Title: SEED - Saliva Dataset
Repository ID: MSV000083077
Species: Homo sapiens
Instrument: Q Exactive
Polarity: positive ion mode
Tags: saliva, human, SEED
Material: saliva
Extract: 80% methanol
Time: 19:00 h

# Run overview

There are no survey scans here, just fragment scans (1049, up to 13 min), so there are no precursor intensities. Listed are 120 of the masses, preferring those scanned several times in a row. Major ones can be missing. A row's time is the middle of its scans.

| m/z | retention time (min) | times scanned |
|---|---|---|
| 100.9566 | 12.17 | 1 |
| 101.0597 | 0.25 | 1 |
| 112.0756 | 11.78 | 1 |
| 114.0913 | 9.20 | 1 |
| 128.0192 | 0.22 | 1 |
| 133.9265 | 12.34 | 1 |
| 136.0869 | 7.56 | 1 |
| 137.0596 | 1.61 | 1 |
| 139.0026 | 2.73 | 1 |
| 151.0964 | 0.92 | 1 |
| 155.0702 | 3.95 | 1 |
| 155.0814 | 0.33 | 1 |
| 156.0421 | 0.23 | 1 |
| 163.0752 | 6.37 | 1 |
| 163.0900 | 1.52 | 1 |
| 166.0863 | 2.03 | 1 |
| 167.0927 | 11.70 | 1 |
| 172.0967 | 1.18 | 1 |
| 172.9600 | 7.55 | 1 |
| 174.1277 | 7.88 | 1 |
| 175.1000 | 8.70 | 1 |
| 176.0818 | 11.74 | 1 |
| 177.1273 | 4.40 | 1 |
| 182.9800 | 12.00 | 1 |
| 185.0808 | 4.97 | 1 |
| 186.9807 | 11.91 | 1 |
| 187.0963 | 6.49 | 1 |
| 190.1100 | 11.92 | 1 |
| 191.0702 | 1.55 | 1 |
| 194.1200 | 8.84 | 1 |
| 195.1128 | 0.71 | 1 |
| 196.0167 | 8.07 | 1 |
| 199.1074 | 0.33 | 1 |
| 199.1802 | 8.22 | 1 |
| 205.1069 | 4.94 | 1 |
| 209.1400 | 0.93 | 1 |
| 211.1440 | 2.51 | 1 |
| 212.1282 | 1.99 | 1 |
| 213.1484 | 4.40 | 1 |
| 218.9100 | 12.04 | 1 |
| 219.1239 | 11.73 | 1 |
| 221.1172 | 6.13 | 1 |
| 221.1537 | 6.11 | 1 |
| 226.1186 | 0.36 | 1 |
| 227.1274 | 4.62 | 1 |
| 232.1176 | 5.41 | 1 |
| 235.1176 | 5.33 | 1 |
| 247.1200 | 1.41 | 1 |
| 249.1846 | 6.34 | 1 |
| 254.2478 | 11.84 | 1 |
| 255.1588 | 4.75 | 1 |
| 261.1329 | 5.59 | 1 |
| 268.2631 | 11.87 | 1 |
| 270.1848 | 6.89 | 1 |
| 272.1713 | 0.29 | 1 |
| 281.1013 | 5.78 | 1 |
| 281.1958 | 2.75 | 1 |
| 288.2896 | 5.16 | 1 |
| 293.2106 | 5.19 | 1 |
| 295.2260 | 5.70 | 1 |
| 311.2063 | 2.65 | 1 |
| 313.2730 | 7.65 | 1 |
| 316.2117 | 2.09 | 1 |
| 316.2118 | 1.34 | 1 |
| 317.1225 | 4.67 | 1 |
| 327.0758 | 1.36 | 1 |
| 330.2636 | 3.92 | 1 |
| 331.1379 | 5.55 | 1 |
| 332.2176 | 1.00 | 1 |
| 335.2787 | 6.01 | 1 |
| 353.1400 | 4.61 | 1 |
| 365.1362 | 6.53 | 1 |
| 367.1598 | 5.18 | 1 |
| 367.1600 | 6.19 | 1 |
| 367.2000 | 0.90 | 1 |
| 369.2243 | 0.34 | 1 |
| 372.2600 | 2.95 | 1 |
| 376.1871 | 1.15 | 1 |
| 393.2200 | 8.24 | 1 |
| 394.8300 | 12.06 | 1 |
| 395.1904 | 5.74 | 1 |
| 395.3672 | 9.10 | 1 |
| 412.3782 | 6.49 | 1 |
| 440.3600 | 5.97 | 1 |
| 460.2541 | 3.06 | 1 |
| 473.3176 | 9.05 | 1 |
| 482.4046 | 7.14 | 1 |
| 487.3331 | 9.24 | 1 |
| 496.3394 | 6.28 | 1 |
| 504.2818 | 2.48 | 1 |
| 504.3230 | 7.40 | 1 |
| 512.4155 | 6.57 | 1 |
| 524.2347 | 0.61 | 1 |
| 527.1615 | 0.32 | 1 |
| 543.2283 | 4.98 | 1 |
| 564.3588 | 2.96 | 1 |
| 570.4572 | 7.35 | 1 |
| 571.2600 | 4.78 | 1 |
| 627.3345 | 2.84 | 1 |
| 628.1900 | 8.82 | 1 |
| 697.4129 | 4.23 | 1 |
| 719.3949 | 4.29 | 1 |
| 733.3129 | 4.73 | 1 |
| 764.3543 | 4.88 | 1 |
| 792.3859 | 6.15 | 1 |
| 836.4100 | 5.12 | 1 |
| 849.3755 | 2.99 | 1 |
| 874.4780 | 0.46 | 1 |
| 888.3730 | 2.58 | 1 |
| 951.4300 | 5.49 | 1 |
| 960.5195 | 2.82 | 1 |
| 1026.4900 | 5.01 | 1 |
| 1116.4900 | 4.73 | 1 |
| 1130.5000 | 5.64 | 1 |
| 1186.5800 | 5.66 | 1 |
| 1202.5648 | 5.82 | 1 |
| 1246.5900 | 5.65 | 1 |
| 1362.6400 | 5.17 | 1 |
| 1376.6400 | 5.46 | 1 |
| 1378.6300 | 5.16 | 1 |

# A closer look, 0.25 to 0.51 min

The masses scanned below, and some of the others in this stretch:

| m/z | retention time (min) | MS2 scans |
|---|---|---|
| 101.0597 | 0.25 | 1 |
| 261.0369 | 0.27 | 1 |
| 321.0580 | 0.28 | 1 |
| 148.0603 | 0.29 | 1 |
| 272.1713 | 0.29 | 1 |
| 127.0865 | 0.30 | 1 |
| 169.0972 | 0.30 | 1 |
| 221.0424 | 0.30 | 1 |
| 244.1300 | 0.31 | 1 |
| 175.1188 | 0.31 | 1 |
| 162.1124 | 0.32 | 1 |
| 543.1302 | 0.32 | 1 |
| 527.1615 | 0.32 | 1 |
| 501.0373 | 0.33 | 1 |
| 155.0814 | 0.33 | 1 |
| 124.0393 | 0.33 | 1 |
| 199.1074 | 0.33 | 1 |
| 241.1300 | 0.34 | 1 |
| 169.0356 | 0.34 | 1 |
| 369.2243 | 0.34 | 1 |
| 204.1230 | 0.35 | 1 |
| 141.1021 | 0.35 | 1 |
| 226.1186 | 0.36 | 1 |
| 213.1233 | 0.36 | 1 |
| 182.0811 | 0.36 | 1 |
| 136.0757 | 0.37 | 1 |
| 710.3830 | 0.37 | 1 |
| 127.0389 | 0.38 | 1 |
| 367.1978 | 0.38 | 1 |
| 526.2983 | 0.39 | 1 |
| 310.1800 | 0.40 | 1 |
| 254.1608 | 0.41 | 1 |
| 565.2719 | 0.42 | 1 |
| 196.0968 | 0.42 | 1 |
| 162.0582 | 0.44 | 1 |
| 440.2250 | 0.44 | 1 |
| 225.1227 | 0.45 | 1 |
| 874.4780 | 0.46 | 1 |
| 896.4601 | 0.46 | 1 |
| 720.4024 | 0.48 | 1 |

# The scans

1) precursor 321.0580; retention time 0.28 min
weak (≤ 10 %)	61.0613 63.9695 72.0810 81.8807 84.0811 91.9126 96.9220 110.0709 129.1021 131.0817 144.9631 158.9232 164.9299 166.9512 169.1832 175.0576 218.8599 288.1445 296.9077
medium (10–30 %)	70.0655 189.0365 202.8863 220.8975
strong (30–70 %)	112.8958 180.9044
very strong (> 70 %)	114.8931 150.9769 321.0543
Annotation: Reads as inorganic or metal-containing ion. (p = 0.80)

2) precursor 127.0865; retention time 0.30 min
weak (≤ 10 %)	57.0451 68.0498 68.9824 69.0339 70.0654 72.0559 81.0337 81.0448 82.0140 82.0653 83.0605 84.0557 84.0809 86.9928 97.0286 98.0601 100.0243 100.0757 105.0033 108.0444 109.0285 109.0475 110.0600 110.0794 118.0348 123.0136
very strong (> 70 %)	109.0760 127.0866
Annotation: Likely formula C6H10N2O ([M+H]+, ion C6H11N2O+). (p = 0.92)

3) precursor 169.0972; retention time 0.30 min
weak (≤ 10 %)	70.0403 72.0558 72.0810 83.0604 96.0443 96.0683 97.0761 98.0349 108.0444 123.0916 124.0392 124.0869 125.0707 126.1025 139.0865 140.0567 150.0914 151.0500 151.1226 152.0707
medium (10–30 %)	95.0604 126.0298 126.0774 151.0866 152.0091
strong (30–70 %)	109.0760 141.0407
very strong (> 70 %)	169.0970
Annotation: The ion is C8H13N2O2+. (p = 0.98)

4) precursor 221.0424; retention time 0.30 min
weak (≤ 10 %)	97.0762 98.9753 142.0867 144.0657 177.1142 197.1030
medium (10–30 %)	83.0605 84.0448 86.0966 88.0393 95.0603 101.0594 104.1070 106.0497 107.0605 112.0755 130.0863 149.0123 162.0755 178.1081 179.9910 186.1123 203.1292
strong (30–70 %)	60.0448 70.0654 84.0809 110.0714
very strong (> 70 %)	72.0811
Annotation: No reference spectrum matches. No formula scored well. Fragments with one fitting formula: 110.0714 C5H8N3+, 88.0393 C3H6NO2+, 72.0811 C4H10N+, 70.0654 C4H8N+, 60.0448 C2H6NO+.

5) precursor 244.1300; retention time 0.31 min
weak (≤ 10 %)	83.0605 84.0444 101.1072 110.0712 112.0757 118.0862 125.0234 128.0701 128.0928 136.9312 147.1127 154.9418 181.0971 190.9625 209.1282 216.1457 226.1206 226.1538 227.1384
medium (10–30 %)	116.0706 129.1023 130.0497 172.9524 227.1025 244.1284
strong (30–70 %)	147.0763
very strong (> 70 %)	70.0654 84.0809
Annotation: Likely formula C10H17N3O4 ([M+H]+, ion C10H18N3O4+). (p = 0.89) Class: Carboxylic acids and derivatives.

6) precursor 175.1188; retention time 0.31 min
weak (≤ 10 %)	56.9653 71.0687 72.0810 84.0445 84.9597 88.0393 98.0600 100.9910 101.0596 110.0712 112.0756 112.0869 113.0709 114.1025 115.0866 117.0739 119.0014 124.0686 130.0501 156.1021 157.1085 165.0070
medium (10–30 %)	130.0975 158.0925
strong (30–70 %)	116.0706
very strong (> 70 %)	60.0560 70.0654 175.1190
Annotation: Level 2: Arginine | C6H14N4O2 | [M+H]+ | N=C(N)NCCCC(N)C(=O)O Stereochemistry is not determined.

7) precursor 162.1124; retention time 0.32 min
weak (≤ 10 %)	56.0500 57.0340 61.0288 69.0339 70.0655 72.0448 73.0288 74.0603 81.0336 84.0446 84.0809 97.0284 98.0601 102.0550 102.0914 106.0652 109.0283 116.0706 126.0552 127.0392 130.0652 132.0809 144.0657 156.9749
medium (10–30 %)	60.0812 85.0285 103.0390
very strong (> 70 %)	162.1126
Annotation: The ion is C7H16NO3+. (p = 1.00)

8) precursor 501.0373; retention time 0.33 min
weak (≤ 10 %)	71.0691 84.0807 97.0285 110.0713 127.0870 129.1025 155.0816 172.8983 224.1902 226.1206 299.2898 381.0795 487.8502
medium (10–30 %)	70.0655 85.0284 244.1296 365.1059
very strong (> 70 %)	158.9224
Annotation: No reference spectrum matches. No formula scored well. Fragments with one fitting formula: 155.0816 C7H11N2O2+, 129.1025 C6H13N2O+, 127.0870 C6H11N2O+, 85.0284 C4H5O2+, 70.0655 C4H8N+.

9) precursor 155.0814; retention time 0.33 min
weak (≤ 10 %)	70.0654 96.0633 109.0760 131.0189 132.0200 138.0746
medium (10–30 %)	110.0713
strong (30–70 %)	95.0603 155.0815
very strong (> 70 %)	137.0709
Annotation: The ion is C7H11N2O2+. (p = 1.00)

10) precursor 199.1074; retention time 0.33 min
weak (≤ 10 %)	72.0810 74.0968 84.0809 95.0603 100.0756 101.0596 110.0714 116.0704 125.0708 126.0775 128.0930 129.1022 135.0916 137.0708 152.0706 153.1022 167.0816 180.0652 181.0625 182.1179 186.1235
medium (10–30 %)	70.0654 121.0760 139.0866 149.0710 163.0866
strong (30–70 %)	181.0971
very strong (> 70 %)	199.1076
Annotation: The ion is C9H15N2O3+. (p = 0.99)

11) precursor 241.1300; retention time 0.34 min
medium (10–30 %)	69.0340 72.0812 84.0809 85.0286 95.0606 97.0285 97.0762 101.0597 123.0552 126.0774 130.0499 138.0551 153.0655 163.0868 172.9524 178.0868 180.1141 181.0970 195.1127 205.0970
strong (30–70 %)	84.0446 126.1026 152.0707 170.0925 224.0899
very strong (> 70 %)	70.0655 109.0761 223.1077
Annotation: [M+H]+ of C10H16N4O3; best candidate, uncertain: Anserine, Cn1cncc1CC(NC(=O)CCN)C(=O)O. (p = 0.56).
Possible structures for C10H16N4O3 [M+H]+ (probability):
- 56% Anserine, Cn1cncc1CC(NC(=O)CCN)C(=O)O
- 6% Balenine, Cn1cnc(CC(NC(=O)CCN)C(=O)O)c1
- 38% something else

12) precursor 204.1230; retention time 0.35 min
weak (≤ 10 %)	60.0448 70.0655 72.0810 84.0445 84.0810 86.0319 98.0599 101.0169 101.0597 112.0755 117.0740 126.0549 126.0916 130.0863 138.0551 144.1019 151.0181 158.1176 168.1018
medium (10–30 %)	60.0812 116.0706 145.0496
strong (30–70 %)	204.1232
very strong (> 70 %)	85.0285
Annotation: The ion is C9H18NO4+. (p = 1.00)

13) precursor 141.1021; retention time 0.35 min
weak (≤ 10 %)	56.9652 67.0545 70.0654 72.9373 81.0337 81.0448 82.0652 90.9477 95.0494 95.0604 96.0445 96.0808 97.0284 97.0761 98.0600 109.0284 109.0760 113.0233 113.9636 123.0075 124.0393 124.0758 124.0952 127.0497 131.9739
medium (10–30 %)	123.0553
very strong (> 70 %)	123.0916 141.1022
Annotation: Likely formula C7H12N2O ([M+H]+, ion C7H13N2O+). (p = 0.95)

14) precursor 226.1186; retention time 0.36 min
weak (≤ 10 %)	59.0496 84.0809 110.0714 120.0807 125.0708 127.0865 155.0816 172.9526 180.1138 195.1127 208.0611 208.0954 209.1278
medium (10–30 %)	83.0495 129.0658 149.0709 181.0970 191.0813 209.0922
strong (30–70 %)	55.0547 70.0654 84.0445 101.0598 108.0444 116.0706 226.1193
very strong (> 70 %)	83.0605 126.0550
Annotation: Likely formula C10H15N3O3 ([M+H]+, ion C10H16N3O3+). (p = 0.83).
Possible structures (probability):
- 12% NC1=NC(C(=O)N2CCCC2C(=O)O)CC1 as [M+H]+ (in silico)
- 11% glutaminylproline, NC(=O)CCC(N)C(=O)N1CCCC1C(=O)O as [M+H-H2O]+
- 5% N#CCCC(N)C(=O)N1CCCC1C(=O)O as [M+H]+ (in silico)
- 72% something else

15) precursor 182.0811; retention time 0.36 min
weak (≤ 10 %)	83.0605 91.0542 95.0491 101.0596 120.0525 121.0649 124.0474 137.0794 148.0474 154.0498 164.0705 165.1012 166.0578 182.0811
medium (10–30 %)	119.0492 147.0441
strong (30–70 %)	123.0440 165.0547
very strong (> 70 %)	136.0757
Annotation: C9H11NO3, seen as [M+H]+. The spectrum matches Tyrosine, NC(Cc1ccc(O)cc1)C(=O)O (MSI level 2). Regioisomers cannot be ruled out by MS2.

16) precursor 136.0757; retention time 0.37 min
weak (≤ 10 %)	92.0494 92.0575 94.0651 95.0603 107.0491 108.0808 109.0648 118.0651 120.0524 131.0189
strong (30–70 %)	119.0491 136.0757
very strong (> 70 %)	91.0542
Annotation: The ion is C8H10NO+. May be an in-source fragment. (p = 1.00)

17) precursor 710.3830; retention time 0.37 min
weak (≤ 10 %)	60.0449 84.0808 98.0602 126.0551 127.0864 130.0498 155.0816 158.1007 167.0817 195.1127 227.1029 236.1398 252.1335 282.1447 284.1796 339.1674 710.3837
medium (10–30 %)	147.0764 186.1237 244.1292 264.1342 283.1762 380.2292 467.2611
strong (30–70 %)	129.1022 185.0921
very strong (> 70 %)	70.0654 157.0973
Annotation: Likely formula C31H51N9O10 ([M+H]+, ion C31H52N9O10+). (p = 0.98).
Possible structures for C31H51N9O10 [M+H]+ (probability):
- 13% NCCCCC(NC(=O)CNC(=O)C1CCCN1C(=O)C1CCCN1C(=O)C(N)CO)C(=O)N1CCCC1C(=O)NC(CCC(N)=O)C(=O)O (in silico)
- 87% something else

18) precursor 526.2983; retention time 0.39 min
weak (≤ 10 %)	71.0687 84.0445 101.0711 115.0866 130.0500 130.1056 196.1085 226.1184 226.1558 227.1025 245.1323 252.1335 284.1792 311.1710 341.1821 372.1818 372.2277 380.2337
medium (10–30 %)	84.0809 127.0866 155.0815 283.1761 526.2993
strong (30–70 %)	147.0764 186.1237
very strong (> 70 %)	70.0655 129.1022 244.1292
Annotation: The ion is C23H40N7O7+. (p = 1.00) Class: Polypeptides.

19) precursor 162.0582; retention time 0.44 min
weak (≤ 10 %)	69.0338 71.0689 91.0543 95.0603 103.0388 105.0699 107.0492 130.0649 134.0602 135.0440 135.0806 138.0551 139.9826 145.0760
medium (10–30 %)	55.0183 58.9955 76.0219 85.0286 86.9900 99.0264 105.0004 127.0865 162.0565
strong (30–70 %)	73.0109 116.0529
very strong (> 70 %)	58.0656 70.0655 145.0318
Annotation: Likely formula C6H11NO2S ([M+H]+, ion C6H12NO2S+). (p = 0.87).
Possible structures for C6H11NO2S [M+H]+ (probability):
- 36% CC1(C)NC(C(=O)O)CS1
- 16% 2-ethyl-1,3-thiazolidine-4-carboxylic acid, CCC1NC(C(=O)O)CS1
- 48% something else

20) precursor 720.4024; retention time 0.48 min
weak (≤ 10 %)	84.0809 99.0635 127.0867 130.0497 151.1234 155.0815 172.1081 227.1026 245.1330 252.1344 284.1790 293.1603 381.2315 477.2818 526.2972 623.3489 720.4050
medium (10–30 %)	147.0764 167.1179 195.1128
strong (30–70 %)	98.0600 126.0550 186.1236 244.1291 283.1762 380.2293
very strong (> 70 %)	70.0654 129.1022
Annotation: Likely formula C33H53N9O9 ([M+H]+, ion C33H54N9O9+). (p = 0.99).
Possible structures for C33H53N9O9 [M+H]+ (probability):
- 19% NCCCCC(NC(=O)CNC(=O)C1CCCN1C(=O)C1CCCN1C(=O)C1CCCN1)C(=O)N1CCCC1C(=O)NC(CCC(N)=O)C(=O)O (in silico)
- 81% something else

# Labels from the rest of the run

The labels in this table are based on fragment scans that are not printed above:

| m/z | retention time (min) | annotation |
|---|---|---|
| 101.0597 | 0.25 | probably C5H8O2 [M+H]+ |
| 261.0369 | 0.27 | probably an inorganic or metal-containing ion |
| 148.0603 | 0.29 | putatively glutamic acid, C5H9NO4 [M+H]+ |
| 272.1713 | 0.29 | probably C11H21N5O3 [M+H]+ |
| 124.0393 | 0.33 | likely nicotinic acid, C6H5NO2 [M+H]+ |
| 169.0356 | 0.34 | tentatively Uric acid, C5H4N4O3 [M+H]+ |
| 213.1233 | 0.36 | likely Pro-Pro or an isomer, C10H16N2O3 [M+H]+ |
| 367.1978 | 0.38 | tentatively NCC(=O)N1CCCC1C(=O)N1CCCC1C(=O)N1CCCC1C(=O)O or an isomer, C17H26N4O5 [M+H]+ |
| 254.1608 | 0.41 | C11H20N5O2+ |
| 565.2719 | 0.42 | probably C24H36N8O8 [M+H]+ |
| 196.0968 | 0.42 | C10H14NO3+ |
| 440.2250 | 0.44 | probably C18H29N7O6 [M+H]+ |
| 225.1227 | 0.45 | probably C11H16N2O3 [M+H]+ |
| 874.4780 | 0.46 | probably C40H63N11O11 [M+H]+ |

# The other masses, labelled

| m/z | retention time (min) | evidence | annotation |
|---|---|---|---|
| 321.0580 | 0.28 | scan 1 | probably an inorganic or metal-containing ion |
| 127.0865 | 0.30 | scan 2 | probably C6H10N2O [M+H]+ |
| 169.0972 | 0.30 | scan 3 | C8H13N2O2+ |
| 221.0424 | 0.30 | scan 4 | unlabelled |
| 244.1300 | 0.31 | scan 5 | probably C10H17N3O4 [M+H]+ |
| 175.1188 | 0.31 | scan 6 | putatively Arginine, C6H14N4O2 [M+H]+ |
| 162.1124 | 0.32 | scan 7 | C7H16NO3+ |
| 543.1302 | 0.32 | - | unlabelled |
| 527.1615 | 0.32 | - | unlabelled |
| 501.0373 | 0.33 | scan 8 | unlabelled |
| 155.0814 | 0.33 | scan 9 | C7H11N2O2+ |
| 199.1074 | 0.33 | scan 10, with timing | probably [M+NH4]+ of the molecule that gives 182.0811 (putatively Tyrosine) |
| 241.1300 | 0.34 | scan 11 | tentatively Anserine, C10H16N4O3 [M+H]+ |
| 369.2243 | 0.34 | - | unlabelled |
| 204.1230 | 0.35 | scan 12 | C9H18NO4+ |
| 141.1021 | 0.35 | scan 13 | probably C7H12N2O [M+H]+ |
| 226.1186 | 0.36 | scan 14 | probably C10H15N3O3 [M+H]+ |
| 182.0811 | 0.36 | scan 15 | putatively Tyrosine, C9H11NO3 [M+H]+ |
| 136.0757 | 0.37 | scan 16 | C8H10NO+ |
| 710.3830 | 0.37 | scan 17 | probably C31H51N9O10 [M+H]+ |
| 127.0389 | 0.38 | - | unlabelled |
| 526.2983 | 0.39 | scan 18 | C23H40N7O7+ |
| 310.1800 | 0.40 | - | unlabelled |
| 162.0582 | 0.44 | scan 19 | probably C6H11NO2S [M+H]+ |
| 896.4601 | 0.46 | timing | probably [M+Na]+ of the molecule that gives 874.4780 (C40H63N11O11) |
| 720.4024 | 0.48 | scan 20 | probably C33H53N9O9 [M+H]+ |

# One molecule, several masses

- At 0.36 min, 2 masses probably come from one molecule, putatively Tyrosine (C9H11NO3): 182.0811 [M+H]+ and 199.1074 [M+NH4]+.
- At 0.46 min, 2 masses probably come from one molecule, C40H63N11O11: 874.4780 [M+H]+ and 896.4601 [M+Na]+.